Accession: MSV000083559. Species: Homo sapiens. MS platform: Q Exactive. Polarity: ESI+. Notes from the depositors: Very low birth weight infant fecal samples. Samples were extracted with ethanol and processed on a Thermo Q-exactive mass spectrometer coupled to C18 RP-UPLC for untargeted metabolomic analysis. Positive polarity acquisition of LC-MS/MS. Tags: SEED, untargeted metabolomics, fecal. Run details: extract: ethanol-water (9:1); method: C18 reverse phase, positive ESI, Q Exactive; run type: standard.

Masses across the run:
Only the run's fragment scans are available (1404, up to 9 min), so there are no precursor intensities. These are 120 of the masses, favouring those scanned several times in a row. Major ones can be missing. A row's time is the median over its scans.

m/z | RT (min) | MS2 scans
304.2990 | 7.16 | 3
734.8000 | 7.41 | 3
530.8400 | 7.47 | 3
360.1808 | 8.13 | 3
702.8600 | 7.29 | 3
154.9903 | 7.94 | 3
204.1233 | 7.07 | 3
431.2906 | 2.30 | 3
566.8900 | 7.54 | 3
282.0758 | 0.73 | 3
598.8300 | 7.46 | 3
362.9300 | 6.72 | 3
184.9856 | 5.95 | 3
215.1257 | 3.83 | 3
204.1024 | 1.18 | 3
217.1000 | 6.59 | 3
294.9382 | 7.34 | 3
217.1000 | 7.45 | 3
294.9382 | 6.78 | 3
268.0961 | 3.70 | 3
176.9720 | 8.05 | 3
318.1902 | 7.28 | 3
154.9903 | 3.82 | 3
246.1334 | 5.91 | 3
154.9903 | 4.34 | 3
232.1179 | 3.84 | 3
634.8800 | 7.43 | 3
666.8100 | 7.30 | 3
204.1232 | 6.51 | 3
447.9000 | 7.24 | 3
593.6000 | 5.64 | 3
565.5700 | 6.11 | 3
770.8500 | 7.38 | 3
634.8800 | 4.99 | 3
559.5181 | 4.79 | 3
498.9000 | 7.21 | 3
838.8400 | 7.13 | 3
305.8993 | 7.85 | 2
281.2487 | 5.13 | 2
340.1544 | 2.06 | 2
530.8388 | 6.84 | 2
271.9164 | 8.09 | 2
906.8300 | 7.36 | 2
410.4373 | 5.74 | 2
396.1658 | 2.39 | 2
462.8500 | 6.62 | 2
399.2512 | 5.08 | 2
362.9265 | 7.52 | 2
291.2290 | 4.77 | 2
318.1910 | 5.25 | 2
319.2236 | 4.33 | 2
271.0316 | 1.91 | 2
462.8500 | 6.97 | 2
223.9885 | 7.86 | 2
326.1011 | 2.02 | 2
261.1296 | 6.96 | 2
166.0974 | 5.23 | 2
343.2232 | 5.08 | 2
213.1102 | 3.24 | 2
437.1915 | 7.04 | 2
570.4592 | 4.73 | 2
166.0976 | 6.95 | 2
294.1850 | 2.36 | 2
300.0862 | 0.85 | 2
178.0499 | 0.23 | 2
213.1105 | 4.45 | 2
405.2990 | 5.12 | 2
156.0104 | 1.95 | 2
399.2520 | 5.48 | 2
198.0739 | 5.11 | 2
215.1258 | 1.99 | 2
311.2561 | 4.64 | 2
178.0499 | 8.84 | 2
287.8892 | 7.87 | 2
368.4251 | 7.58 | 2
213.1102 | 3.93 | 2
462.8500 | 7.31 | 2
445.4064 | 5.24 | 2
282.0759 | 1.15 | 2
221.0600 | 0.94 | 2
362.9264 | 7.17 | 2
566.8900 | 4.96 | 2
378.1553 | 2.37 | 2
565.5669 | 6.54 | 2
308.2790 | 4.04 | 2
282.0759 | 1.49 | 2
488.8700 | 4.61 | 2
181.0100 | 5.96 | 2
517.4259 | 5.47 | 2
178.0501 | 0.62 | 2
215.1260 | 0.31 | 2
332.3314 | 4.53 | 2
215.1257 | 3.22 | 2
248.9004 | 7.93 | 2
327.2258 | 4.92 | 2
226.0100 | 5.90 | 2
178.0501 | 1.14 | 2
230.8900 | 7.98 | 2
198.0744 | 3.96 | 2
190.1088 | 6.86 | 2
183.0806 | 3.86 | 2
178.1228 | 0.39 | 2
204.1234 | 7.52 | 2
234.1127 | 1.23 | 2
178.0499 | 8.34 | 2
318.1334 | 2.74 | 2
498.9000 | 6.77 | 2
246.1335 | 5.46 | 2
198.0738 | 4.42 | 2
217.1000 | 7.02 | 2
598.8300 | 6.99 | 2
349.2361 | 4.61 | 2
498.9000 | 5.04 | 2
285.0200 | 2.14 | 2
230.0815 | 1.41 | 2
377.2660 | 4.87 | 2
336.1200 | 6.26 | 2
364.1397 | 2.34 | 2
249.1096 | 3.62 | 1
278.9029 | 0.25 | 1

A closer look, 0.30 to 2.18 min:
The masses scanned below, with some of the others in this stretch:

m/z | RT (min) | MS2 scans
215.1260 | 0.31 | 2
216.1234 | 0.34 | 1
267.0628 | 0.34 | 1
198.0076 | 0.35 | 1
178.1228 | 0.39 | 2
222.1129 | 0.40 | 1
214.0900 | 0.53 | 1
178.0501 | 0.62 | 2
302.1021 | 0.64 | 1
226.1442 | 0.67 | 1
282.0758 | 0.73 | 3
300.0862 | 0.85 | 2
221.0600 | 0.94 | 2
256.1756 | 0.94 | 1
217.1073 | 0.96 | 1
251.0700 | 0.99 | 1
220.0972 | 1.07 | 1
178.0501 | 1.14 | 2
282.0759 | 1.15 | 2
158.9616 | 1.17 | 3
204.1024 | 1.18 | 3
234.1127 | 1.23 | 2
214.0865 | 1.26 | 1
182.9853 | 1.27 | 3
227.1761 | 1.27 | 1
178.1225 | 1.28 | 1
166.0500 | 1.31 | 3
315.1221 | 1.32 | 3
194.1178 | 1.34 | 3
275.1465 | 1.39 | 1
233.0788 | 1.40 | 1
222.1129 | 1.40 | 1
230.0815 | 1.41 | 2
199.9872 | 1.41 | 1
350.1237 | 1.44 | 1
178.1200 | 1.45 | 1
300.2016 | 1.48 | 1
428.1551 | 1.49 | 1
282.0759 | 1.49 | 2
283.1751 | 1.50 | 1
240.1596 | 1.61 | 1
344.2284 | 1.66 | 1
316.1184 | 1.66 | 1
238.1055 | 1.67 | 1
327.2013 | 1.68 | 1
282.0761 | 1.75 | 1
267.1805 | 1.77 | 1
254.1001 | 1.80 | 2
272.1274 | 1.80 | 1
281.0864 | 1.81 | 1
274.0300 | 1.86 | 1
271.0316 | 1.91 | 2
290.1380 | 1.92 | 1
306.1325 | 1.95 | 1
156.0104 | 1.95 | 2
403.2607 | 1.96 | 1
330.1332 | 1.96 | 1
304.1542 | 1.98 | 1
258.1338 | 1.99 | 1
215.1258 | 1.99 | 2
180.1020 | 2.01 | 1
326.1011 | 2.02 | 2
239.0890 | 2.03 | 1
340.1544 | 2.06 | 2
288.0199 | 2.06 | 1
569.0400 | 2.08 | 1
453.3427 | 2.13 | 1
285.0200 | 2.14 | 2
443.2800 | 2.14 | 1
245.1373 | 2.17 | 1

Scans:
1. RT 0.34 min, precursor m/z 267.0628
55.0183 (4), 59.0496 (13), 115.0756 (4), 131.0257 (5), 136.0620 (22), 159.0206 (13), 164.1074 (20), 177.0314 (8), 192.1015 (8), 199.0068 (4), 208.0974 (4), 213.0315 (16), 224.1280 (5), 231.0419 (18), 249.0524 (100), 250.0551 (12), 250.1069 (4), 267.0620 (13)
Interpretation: Mass differences fit H2O to 249.0524, 2 H2O to 231.0419, 3 H2O to 213.0315. Assigned product ions: 249.0524 C9H14O6P+, 231.0419 C9H12O5P+, 213.0315 C9H10O4P+, 59.0496 C3H7O+. Tentative composition C9H16O7P+.
Candidates for C9H15O7P [M+H]+, with the chance of each:
3-[bis(2-carboxyethyl)phosphoryl]propanoic acid, O=C(O)CCP(=O)(CCC(=O)O)CCC(=O)O: 33%
none of these: 67%

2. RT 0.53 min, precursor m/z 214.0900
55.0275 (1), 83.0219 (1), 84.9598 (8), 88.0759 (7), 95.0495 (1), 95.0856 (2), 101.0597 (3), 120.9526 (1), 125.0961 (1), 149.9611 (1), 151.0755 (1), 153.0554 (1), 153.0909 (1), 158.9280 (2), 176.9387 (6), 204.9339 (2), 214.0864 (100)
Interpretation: Small ions: 95.0856 C7H11+, 95.0495 C6H7O+, 88.0759 C4H10NO+.

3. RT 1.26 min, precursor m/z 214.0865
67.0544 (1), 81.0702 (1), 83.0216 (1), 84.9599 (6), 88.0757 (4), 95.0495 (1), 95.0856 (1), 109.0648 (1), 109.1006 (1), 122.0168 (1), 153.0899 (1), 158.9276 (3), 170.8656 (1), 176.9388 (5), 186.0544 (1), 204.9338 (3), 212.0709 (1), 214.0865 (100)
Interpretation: Mass differences fit C2H4 to 186.0544. Small ions: 95.0495 C6H7O+, 88.0757 C4H10NO+, 81.0702 C6H9+, 67.0544 C5H7+.

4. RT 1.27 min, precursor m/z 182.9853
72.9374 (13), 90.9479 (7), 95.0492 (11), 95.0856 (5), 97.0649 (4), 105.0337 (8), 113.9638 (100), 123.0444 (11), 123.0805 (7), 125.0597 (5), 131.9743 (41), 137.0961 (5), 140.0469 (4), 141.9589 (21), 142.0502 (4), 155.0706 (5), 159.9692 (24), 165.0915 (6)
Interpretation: Reads as inorganic or metal-containing ion.

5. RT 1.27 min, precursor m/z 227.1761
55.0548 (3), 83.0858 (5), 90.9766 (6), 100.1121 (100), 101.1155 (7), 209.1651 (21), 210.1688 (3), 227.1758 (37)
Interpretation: Mass differences fit H2O to 209.1651. Peaks explained: 209.1651 C12H21N2O+, 100.1121 C6H14N+, 83.0858 C6H11+. Tentatively 1,8-diazacyclotetradecane-2,7-dione, O=C1CCCCC(=O)NCCCCCCN1 (C12H22N2O2, [M+H]+).
Candidates for C12H22N2O2 [M+H]+, with the chance of each:
1,8-diazacyclotetradecane-2,7-dione, O=C1CCCCC(=O)NCCCCCCN1: 64%
none of these: 36%

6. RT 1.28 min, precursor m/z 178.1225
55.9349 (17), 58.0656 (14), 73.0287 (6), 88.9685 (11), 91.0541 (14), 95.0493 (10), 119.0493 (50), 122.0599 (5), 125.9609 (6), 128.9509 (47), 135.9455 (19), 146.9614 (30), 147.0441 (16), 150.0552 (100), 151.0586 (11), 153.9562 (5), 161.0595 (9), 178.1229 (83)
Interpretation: Mass differences fit C3H9N to 119.0493. Fragment formulas: 119.0493 C8H7O+, 95.0493 C6H7O+, 91.0541 C7H7+, 58.0656 C3H8N+. C11H16NO+; most likely C11H15NO as [M+H]+. No structure assigned. Much of the strong signal is not assigned to this ion.

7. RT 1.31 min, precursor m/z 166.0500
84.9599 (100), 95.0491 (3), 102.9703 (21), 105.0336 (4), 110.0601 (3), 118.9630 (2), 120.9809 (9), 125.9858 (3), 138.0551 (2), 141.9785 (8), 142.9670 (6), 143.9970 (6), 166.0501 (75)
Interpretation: Likely calcium adduct ion: CaC2H12N3O3+.

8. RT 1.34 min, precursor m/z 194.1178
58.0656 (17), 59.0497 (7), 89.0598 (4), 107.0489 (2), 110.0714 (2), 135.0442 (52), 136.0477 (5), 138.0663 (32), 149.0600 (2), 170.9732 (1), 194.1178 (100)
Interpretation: Mass differences fit C3H9N to 135.0442. Assigned ions: 135.0442 C8H7O2+, 107.0489 C7H7O+, 59.0497 C3H7O+, 58.0656 C3H8N+. [M]+ of C11H16NO2; a weak lead is (4-carboxyphenyl)methyl-trimethylazanium, C[N+](C)(C)Cc1ccc(C(=O)O)cc1 or something close to it.
Candidates for C11H16NO2 [M]+, with the chance of each:
(4-carboxyphenyl)methyl-trimethylazanium, C[N+](C)(C)Cc1ccc(C(=O)O)cc1: 37%
(3-carboxyphenyl)methyl-trimethylazanium, C[N+](C)(C)Cc1cccc(C(=O)O)c1: 6%
none of these: 57%

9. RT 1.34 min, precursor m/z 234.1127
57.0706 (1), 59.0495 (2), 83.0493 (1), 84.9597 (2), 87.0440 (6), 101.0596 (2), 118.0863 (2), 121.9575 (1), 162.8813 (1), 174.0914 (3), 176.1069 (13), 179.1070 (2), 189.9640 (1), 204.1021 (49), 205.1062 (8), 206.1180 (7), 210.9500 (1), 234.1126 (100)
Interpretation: Mass differences fit CO to 206.1180, CH2O to 204.1021. Assigned ions: 206.1180 C12H16NO2+, 204.1021 C12H14NO2+, 176.1069 C11H14NO+, 87.0440 C4H7O2+. C13H16NO3+; most likely C13H15NO3 as [M+H]+. No structure assigned.

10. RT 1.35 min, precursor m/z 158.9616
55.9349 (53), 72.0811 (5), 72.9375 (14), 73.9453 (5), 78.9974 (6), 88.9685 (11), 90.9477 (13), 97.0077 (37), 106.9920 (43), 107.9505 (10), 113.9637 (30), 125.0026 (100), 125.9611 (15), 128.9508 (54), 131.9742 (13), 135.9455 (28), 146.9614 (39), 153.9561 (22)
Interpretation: Reads as salt cluster ion.

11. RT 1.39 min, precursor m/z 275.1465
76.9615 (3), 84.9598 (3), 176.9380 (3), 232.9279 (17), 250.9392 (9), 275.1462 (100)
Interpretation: The ion is C11H24NaO6+. Another ion of the same compound would help confirm this.

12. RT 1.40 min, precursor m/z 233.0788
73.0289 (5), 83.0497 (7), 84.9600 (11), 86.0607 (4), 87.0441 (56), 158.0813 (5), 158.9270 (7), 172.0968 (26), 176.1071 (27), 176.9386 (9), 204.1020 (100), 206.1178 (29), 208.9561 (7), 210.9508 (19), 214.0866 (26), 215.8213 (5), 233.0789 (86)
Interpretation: Tentative composition C11H14NaO4+. This scan alone may not settle the call. Much of the strong signal is not assigned to this ion.

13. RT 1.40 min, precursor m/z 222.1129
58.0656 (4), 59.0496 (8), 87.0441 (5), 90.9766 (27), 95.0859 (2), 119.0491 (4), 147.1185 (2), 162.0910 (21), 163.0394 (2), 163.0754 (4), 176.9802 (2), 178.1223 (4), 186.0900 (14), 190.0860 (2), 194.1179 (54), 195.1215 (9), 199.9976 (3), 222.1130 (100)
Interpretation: Mass differences fit CO to 194.1179, C2H4O2 to 162.0910. Tentative composition C12H16NO3+. This scan alone may not settle the call.

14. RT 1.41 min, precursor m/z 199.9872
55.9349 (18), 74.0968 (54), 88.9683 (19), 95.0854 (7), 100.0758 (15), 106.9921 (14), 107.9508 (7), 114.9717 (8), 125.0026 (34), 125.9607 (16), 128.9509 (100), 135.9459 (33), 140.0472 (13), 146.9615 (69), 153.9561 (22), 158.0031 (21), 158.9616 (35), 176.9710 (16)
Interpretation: Reads as inorganic or metal-containing ion.

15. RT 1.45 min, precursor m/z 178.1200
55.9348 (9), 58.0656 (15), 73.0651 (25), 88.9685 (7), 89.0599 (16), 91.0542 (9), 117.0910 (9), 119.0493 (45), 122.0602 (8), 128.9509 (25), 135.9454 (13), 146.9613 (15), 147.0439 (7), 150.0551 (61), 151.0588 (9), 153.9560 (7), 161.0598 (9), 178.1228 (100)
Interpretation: Small ions: 89.0599 C4H9O2+, 73.0651 C4H9O+, 58.0656 C3H8N+. Possible markers: 89.0599 (polyethylene glycol unit).

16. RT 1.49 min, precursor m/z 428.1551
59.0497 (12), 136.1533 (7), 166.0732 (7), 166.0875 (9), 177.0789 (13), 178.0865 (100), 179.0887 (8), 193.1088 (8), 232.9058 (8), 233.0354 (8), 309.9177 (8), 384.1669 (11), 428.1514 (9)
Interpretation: Mass differences fit CO2 to 384.1669. Assigned ions: 384.1669 C18H26NO8+, 178.0865 C10H12NO2+, 59.0497 C3H7O+. Tentative composition C19H26NO10+.

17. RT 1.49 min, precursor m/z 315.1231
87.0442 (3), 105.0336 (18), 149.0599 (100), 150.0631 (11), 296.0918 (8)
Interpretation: Fragments: 149.0599 C9H9O2+, 105.0336 C7H5O+. Likely Diethylene glycol dibenzoate, O=C(OCCOCCOC(=O)c1ccccc1)c1ccccc1 (C18H18O5, [M+H]+).
Candidates for C18H18O5 [M+H]+, with the chance of each:
Diethylene glycol dibenzoate, O=C(OCCOCCOC(=O)c1ccccc1)c1ccccc1: 84%
none of these: 16%

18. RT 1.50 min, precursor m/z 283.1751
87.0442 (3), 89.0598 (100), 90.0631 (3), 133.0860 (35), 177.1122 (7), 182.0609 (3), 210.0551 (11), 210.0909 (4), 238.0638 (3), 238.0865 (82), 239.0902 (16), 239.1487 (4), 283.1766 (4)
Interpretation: Likely Hexaethylene glycol, OCCOCCOCCOCCOCCOCCO (C12H26O7, [M+H]+). Likely class: Organooxygen compounds. This scan alone may not settle the call.
Candidates for C12H26O7 [M+H]+, with the chance of each:
Hexaethylene glycol, OCCOCCOCCOCCOCCOCCO: 81%
none of these: 19%

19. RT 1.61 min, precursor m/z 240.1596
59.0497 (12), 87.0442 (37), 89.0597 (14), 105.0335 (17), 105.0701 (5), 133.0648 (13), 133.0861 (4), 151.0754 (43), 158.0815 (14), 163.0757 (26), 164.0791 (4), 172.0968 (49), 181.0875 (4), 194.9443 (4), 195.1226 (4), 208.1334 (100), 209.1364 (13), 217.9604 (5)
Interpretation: Mass differences fit CH4O to 208.1334, C5H8 to 172.0968. Fragments: 208.1334 C12H18NO2+, 172.0968 C8H14NO3+, 163.0757 C10H11O2+, 151.0754 C9H11O2+, 105.0335 C7H5O+, 87.0442 C4H7O2+. Tentative composition C13H22NO3+.

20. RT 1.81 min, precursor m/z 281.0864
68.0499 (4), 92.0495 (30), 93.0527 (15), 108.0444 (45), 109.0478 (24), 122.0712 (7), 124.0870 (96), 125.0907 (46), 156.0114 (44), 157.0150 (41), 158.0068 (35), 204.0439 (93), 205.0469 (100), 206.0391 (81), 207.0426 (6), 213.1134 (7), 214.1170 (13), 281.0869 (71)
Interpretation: Small ions: 122.0712 C6H8N3+, 92.0495 C6H6N+.

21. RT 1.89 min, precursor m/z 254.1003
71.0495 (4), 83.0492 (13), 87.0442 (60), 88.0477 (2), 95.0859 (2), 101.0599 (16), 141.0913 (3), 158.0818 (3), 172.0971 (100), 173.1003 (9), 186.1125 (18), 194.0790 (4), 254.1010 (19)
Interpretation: Assigned ions: 186.1125 C9H16NO3+, 172.0971 C8H14NO3+, 101.0599 C5H9O2+, 87.0442 C4H7O2+. Tentatively 2-[acetyl(2-acetyloxyethyl)amino]ethyl acetate, CC(=O)OCCN(CCOC(C)=O)C(C)=O (C10H17NO5, [M+Na]+).
Candidates for C10H17NO5 [M+Na]+, with the chance of each:
2-[acetyl(2-acetyloxyethyl)amino]ethyl acetate, CC(=O)OCCN(CCOC(C)=O)C(C)=O: 63%
none of these: 37%

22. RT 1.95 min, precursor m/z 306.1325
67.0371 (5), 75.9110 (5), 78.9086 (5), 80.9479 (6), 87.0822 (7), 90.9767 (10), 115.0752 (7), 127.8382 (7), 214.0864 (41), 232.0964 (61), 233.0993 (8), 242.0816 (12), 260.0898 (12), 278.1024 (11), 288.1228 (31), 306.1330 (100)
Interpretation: Mass differences fit H2O to 288.1228, C2H4 to 278.1024. Peaks explained: 288.1228 C16H18NO4+, 278.1024 C14H16NO5+, 242.0816 C14H12NO3+, 232.0964 C13H14NO3+, 214.0864 C13H12NO2+, 115.0752 C6H11O2+. C16H20NO5+; most likely C16H19NO5 as [M+H]+. No structure assigned.

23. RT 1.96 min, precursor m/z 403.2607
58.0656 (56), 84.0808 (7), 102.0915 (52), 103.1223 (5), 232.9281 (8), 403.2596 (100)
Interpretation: Small ions: 103.1223 C5H15N2+, 84.0808 C5H10N+, 58.0656 C3H8N+. Ranked ion formulas (unconfirmed): C23H35N2O4+ 0.12.

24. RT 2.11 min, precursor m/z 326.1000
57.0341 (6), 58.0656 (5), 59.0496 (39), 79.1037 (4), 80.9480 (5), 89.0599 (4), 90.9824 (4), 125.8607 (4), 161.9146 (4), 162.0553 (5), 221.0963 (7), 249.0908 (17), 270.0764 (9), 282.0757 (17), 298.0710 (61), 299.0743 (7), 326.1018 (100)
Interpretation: Assigned product ions: 298.0710 C16H12NO5+, 282.0757 C16H12NO4+, 270.0764 C15H12NO4+, 249.0908 C17H13O2+, 221.0963 C16H13O+, 59.0496 C3H7O+. Tentative composition C18H16NO5+.

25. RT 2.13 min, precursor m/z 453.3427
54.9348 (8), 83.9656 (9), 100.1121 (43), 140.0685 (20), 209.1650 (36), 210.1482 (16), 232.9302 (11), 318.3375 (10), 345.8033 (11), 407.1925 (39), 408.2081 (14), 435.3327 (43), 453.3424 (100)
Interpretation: Mass differences fit H2O to 435.3327. The ion is C24H45N4O4+. Likely class: Lactams. This scan alone may not settle the call.

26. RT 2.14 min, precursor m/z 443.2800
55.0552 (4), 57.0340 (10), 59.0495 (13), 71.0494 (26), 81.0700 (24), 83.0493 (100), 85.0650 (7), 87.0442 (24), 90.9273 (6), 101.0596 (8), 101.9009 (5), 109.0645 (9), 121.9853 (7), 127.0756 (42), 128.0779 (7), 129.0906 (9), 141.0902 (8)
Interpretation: Ranked ion formulas (unconfirmed): C27H39O5+ 0.67. If C27H39O5+: fragment formulas: 127.0756 C7H11O2+, 87.0442 C4H7O2+, 83.0493 C5H7O+, 81.0700 C6H9+, 71.0494 C4H7O+, 59.0495 C3H7O+.

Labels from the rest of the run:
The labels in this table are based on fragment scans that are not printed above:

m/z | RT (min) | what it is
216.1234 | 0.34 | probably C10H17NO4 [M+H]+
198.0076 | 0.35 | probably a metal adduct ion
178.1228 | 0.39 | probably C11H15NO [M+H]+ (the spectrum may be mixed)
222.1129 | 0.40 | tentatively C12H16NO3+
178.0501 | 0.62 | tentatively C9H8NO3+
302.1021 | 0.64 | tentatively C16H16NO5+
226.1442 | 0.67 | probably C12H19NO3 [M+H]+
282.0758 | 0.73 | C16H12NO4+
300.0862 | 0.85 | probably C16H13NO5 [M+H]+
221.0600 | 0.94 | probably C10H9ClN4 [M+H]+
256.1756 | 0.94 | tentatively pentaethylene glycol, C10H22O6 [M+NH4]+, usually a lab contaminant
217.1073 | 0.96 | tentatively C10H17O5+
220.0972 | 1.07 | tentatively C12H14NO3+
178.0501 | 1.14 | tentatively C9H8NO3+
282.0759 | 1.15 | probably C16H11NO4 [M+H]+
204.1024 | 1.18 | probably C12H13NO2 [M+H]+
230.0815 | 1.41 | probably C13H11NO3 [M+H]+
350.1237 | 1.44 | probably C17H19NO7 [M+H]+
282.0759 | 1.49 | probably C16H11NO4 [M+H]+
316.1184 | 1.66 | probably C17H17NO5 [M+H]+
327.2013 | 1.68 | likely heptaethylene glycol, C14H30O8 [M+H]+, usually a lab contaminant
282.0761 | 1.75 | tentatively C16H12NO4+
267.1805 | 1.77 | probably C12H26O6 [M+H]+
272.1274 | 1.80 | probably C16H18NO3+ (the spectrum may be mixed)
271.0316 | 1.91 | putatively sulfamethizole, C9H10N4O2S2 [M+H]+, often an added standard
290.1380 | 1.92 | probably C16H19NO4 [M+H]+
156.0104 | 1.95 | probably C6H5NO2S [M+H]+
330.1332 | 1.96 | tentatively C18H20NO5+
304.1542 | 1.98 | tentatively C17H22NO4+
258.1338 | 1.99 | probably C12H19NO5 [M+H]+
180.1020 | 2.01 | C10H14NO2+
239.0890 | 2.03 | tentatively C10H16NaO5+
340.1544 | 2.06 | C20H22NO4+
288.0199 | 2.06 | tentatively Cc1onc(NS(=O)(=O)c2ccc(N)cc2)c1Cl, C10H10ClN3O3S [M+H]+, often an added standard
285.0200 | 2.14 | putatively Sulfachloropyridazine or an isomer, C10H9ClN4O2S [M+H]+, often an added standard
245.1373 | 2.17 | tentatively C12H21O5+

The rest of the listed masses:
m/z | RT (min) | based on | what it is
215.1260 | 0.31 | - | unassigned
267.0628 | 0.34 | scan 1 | tentatively C9H16O7P+
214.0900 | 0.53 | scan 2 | unassigned
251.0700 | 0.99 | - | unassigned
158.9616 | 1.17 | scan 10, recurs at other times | probably a salt cluster ion (perhaps background, or a peak's tail)
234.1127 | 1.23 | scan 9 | probably C13H15NO3 [M+H]+
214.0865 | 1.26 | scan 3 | unassigned
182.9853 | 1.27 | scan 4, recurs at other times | probably an inorganic or metal-containing ion (perhaps background, or a peak's tail)
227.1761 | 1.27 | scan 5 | tentatively 1,8-diazacyclotetradecane-2,7-dione, C12H22N2O2 [M+H]+, usually a lab contaminant
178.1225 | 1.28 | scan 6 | probably C11H15NO [M+H]+ (the spectrum may be mixed)
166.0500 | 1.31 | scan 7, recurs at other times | probably a calcium adduct ion (perhaps background, or a peak's tail)
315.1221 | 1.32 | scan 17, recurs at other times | likely Diethylene glycol dibenzoate, C18H18O5 [M+H]+, usually a lab contaminant (perhaps background, or a peak's tail)
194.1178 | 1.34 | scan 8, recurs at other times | tentatively (4-carboxyphenyl)methyl-trimethylazanium or an isomer, C11H16NO2 [M]+, usually a lab contaminant (perhaps background, or a peak's tail)
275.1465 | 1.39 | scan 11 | probably C11H24NaO6+
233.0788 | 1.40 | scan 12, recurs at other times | tentatively C11H14NaO4+ (the spectrum may be mixed) (perhaps background, or a peak's tail)
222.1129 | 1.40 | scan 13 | tentatively C12H16NO3+
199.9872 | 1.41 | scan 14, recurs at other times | probably an inorganic or metal-containing ion (perhaps background, or a peak's tail)
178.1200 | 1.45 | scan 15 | unassigned
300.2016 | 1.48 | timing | probably [M+NH4]+ of the molecule that gives 283.1751 (likely Hexaethylene glycol), usually a lab contaminant
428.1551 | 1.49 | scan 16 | tentatively C19H26NO10+
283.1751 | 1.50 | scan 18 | likely Hexaethylene glycol, C12H26O7 [M+H]+, usually a lab contaminant
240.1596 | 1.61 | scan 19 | tentatively C13H22NO3+
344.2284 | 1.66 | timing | probably [M+NH4]+ of the molecule that gives 327.2013 (likely heptaethylene glycol), usually a lab contaminant
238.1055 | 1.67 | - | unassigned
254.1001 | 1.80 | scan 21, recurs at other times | tentatively 2-[acetyl(2-acetyloxyethyl)amino]ethyl acetate, C10H17NO5 [M+Na]+, usually a lab contaminant (perhaps background, or a peak's tail)
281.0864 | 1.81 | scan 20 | unassigned
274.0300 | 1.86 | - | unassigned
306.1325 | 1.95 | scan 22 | probably C16H19NO5 [M+H]+
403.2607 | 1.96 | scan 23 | unassigned
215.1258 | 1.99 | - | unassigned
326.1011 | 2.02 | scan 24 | tentatively C18H16NO5+
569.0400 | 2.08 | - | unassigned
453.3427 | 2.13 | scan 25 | probably C24H45N4O4+
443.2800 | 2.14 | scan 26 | unassigned

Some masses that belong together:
- At 1.50 min, 2 masses probably come from one molecule, likely Hexaethylene glycol (C12H26O7), usually a lab contaminant: 283.1751 [M+H]+ and 300.2016 [M+NH4]+.
- At 1.68 min, 2 masses probably come from one molecule, likely heptaethylene glycol (C14H30O8), usually a lab contaminant: 327.2013 [M+H]+ and 344.2284 [M+NH4]+.